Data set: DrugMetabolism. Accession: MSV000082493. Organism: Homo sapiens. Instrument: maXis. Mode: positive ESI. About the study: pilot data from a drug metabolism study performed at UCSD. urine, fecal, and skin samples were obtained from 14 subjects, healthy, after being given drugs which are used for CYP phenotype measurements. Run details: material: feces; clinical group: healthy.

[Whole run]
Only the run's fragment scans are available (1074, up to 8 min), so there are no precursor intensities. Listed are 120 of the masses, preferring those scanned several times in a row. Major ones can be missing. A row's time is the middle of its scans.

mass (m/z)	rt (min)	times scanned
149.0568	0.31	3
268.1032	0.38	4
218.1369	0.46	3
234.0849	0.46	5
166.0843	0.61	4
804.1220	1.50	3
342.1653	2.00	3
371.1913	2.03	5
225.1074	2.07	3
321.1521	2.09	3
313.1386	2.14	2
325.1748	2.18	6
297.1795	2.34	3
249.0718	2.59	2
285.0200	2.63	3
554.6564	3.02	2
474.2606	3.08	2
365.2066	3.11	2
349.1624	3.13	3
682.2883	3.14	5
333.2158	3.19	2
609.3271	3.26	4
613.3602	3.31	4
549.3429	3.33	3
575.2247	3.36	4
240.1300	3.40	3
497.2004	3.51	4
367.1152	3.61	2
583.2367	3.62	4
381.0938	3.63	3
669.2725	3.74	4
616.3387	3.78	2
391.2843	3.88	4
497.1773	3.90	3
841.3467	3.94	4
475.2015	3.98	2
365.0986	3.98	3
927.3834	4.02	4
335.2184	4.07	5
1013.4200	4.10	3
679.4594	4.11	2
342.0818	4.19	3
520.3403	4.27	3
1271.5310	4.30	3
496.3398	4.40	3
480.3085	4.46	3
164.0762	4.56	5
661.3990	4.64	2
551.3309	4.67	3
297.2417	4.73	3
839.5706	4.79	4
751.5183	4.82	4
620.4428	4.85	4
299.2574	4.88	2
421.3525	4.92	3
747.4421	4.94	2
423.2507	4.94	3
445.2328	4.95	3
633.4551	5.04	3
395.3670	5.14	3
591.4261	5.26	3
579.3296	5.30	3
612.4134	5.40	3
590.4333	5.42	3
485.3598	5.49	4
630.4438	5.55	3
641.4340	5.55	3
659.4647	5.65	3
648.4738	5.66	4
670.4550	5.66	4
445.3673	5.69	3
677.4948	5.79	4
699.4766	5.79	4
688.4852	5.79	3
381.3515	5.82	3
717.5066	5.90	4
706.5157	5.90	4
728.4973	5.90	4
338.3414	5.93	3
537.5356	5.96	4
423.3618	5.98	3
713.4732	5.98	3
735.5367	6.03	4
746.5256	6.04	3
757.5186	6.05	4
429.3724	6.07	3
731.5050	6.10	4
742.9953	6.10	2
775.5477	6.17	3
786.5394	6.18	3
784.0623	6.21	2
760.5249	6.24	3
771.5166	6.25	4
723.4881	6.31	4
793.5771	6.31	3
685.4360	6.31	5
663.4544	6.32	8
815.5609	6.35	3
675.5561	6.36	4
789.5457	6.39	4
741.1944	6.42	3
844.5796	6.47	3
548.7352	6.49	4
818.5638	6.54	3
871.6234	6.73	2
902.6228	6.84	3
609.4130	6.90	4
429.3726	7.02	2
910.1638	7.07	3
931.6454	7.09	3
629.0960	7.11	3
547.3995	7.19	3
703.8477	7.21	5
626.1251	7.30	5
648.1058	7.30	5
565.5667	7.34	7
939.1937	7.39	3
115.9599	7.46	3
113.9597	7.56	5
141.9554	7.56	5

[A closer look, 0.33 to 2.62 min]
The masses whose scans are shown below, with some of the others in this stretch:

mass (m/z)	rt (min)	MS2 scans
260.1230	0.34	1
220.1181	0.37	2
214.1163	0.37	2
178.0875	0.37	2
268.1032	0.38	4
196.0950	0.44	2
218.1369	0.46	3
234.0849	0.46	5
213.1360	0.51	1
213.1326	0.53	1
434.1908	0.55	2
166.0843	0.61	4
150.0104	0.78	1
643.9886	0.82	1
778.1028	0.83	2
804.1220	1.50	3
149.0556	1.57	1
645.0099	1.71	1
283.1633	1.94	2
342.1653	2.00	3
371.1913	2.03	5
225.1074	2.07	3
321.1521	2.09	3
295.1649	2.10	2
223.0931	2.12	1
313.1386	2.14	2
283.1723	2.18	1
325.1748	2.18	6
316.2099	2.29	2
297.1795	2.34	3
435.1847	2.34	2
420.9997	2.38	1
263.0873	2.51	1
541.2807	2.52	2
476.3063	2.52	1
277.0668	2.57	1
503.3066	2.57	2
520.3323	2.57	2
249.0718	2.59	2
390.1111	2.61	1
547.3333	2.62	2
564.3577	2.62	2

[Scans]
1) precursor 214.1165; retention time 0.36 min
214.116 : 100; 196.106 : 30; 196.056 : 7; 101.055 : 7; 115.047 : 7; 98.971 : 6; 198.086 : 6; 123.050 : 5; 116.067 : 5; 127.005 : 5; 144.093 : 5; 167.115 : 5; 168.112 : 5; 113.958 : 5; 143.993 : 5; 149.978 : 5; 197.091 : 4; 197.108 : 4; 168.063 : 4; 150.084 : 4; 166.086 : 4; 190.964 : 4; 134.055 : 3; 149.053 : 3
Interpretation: Mass differences fit H2O to 196.106, CH2O2 to 168.112. Candidate ion formulas, none certain: C9H16N3O3+, score 0.44.

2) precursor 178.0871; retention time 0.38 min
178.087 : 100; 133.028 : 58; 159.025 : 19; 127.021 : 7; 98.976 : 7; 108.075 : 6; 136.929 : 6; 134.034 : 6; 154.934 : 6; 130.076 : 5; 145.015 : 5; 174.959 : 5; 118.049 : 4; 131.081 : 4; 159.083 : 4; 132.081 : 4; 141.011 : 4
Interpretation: Mass differences fit C2H7N to 133.028. Small ions: 132.081 C9H10N+.

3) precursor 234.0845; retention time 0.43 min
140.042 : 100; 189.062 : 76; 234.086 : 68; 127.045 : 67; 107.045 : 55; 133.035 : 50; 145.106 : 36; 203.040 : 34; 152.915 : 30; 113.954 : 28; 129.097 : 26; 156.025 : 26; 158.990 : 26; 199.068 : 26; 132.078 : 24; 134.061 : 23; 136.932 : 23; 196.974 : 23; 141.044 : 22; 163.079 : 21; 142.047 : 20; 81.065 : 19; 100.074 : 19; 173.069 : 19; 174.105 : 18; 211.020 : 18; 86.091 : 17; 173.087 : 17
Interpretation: Tentative composition C9H13N3NaO3+. Another ion of the same compound would help confirm this.

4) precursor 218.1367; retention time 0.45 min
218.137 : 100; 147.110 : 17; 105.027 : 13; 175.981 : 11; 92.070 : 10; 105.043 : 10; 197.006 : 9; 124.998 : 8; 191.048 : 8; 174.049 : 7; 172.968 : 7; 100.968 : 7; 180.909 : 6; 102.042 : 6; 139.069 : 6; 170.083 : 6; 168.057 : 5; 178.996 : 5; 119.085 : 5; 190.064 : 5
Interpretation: Ion formula C10H20NO4+; adduct and structure open. A better scan would help confirm this.

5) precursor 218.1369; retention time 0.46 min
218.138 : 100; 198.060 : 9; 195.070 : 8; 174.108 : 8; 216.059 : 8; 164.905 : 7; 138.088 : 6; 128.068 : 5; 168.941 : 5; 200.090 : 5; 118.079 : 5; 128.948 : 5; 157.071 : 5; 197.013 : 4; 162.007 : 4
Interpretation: Tentative composition C10H20NO4+. A better scan would help confirm this.

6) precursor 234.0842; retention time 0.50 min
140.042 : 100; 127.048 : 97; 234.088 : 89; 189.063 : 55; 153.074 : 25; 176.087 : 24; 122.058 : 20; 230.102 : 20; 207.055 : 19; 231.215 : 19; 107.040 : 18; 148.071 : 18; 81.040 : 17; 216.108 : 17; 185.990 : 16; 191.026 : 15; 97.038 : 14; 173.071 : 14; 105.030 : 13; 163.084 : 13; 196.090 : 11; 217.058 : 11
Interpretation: Mass differences fit NH3 to 217.058, CH3NO to 189.063.

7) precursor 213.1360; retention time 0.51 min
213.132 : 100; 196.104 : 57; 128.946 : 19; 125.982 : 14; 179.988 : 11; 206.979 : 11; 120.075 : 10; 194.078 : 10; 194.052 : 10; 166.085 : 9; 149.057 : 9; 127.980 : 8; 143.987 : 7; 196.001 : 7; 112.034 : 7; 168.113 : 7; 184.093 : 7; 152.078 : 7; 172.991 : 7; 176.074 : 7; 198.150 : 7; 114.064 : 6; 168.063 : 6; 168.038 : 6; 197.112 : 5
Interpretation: Mass differences fit CH3NO to 168.113.

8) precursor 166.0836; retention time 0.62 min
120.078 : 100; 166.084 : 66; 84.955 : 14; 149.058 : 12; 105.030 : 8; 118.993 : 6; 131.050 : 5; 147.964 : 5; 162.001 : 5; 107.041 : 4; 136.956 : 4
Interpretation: Mass differences fit NH3 to 149.058, CH2O2 to 120.078. Candidate ion formulas, none certain: C4H12N3O4+, score 0.10; C7H13NNaO2+, score 0.10.

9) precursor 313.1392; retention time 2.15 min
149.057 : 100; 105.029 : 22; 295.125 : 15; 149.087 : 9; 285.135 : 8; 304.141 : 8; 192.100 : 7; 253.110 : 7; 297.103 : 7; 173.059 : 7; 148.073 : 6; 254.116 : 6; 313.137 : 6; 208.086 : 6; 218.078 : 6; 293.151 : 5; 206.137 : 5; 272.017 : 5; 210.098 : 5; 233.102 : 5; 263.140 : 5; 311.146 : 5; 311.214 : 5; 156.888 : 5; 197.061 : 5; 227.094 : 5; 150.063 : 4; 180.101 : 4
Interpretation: Tentative composition C14H21N2O6+. A better scan would help confirm this. Some main peaks are unassigned, so the spectrum may be mixed.

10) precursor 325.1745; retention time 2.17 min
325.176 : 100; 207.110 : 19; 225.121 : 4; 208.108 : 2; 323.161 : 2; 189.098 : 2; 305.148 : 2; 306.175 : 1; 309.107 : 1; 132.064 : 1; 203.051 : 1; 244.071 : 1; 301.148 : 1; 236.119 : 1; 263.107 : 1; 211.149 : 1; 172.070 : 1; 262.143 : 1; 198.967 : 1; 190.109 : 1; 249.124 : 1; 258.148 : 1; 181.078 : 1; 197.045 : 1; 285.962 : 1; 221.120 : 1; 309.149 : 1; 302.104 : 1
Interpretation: Small ions: 132.064 C5H10NO3+. Candidate ion formulas, none certain: C16H25N2O5+, score 0.12.

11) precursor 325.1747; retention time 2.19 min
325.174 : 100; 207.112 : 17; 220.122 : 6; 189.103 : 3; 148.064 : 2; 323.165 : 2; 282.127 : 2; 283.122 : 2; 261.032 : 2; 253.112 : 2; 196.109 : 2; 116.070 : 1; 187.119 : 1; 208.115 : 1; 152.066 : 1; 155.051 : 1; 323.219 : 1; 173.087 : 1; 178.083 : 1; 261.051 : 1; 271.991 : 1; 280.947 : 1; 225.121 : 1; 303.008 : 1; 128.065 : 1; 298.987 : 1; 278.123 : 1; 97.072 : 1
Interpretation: Small ions: 116.070 C5H10NO2+. Candidate ion formulas, none certain: C16H25N2O5+, score 0.10.

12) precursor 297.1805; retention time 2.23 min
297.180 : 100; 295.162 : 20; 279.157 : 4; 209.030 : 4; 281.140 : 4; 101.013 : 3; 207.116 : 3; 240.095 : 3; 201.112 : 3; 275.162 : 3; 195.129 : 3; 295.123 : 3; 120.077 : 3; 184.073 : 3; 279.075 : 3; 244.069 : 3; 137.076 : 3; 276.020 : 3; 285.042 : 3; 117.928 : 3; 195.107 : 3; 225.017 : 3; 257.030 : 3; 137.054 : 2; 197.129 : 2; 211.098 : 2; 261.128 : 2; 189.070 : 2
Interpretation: Tentative composition C15H25N2O4+. A better scan would help confirm this.

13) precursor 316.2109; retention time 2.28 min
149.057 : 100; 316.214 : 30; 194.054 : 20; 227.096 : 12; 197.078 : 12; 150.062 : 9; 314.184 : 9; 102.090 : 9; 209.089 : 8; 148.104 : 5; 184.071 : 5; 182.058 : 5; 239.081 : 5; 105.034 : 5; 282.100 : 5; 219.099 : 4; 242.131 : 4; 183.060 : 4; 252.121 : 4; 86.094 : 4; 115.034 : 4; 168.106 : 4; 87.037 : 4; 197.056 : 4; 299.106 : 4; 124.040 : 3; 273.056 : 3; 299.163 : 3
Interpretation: Tentative composition C16H30NO5+. A better scan would help confirm this. Some main peaks are unassigned, so the spectrum may be mixed.

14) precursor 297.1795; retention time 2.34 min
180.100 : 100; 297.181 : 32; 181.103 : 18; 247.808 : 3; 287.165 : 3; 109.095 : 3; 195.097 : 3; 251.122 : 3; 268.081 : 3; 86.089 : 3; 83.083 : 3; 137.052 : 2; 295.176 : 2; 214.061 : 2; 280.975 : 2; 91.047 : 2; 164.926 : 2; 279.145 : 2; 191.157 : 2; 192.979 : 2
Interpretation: C15H25N2O4+; most likely C15H24N2O4 as [M+H]+. No structure assigned. A better scan would help confirm this. (p = 0.73).
Fragment ions:
  180.100 C10H14NO2+
  297.181 C15H25N2O4+ (precursor)

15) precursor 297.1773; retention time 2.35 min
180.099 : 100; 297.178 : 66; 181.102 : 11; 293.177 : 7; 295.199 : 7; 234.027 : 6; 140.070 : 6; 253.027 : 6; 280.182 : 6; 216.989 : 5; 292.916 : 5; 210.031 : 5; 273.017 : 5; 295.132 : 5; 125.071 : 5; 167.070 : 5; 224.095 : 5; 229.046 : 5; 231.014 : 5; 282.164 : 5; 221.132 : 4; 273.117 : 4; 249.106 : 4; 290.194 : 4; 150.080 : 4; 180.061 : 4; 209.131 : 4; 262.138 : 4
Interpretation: Tentative composition C15H25N2O4+. A better scan would help confirm this. (p = 0.71).
Fragment ions:
  125.071 C6H9N2O+
  140.070 C7H10NO2+
  167.070 C9H11O3+
  180.099 C10H14NO2+
  297.178 C15H25N2O4+ (precursor)

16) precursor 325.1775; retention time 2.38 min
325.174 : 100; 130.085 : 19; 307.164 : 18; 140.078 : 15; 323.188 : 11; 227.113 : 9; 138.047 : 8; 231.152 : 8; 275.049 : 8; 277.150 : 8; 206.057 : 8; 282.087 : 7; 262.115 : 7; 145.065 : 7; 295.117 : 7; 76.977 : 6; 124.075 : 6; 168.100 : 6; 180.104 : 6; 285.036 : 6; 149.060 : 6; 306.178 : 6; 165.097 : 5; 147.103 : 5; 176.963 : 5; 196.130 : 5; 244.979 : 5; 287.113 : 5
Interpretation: Mass differences fit H2O to 307.164.

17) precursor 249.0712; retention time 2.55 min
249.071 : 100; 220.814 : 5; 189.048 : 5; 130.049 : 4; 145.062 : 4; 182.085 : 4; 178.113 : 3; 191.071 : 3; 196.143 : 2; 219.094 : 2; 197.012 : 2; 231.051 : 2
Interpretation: Ion formula C11H14NaO5+; adduct and structure open. Another ion of the same compound would help confirm this.

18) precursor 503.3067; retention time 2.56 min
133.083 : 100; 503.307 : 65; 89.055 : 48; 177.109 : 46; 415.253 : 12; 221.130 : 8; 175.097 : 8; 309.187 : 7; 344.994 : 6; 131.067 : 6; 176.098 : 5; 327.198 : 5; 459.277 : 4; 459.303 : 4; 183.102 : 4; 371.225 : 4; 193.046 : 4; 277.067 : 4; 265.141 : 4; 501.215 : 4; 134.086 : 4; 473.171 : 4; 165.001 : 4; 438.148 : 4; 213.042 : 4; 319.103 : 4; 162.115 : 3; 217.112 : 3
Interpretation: Ion formula C22H47O12+; adduct and structure open. A better scan would help confirm this. Some main peaks are unassigned, so the spectrum may be mixed.

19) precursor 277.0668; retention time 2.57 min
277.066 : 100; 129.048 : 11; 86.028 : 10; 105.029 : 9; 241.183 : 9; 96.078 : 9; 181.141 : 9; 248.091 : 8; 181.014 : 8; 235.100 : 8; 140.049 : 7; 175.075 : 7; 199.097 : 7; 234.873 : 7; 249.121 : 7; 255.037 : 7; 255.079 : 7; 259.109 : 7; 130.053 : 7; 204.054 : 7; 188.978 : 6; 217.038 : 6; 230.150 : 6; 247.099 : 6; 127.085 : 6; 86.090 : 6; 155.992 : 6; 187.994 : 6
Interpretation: Tentative composition C21H9O+. May be an in-source fragment.

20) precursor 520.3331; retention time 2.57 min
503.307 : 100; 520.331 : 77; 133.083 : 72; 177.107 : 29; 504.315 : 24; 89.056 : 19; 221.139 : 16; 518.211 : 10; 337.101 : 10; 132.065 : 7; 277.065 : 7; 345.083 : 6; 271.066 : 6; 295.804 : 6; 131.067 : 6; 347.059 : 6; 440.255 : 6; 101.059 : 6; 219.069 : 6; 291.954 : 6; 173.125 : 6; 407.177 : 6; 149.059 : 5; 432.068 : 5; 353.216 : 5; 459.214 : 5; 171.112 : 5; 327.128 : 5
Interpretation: [M+NH4]+ of C22H46O12, probably undecaethylene glycol, OCCOCCOCCOCCOCCOCCOCCOCCOCCOCCOCCO.

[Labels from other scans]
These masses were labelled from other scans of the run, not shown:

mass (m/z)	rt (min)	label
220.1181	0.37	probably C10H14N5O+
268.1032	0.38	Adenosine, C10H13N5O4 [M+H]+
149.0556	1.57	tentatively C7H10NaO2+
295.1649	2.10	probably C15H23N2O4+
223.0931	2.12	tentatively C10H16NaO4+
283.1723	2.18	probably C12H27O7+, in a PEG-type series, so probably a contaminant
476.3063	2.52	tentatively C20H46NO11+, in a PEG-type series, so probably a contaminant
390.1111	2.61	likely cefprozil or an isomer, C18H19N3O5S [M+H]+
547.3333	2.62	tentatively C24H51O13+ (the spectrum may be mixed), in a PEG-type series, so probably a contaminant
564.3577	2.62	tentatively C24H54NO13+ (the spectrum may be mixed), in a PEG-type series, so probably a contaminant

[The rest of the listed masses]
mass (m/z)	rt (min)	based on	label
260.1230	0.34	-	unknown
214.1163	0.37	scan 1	unknown
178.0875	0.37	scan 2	unknown
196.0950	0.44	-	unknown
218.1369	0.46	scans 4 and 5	probably C10H20NO4+
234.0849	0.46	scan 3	tentatively C9H13N3NaO3+
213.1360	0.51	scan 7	unknown
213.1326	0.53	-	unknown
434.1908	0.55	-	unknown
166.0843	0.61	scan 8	unknown
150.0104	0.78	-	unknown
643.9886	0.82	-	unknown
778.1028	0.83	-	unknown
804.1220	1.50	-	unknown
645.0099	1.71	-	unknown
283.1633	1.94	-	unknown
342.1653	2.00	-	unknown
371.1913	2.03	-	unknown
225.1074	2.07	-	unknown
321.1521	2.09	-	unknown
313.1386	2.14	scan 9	tentatively C14H21N2O6+ (the spectrum may be mixed)
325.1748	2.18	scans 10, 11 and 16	unknown
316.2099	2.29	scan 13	tentatively C16H30NO5+ (the spectrum may be mixed)
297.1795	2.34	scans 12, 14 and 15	probably C15H24N2O4 [M+H]+
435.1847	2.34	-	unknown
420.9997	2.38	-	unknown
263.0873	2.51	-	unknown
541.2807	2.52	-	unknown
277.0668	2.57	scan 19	tentatively C21H9O+
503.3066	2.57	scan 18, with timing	probably [M+H]+ of the molecule that gives 520.3323 (likely undecaethylene glycol), usually a lab contaminant
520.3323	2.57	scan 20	likely undecaethylene glycol, C22H46O12 [M+NH4]+, usually a lab contaminant
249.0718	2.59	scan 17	probably C11H14NaO5+

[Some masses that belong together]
- At 2.57 min, 2 masses probably come from one molecule, likely undecaethylene glycol (C22H46O12), usually a lab contaminant: 520.3323 [M+NH4]+ and 503.3066 [M+H]+.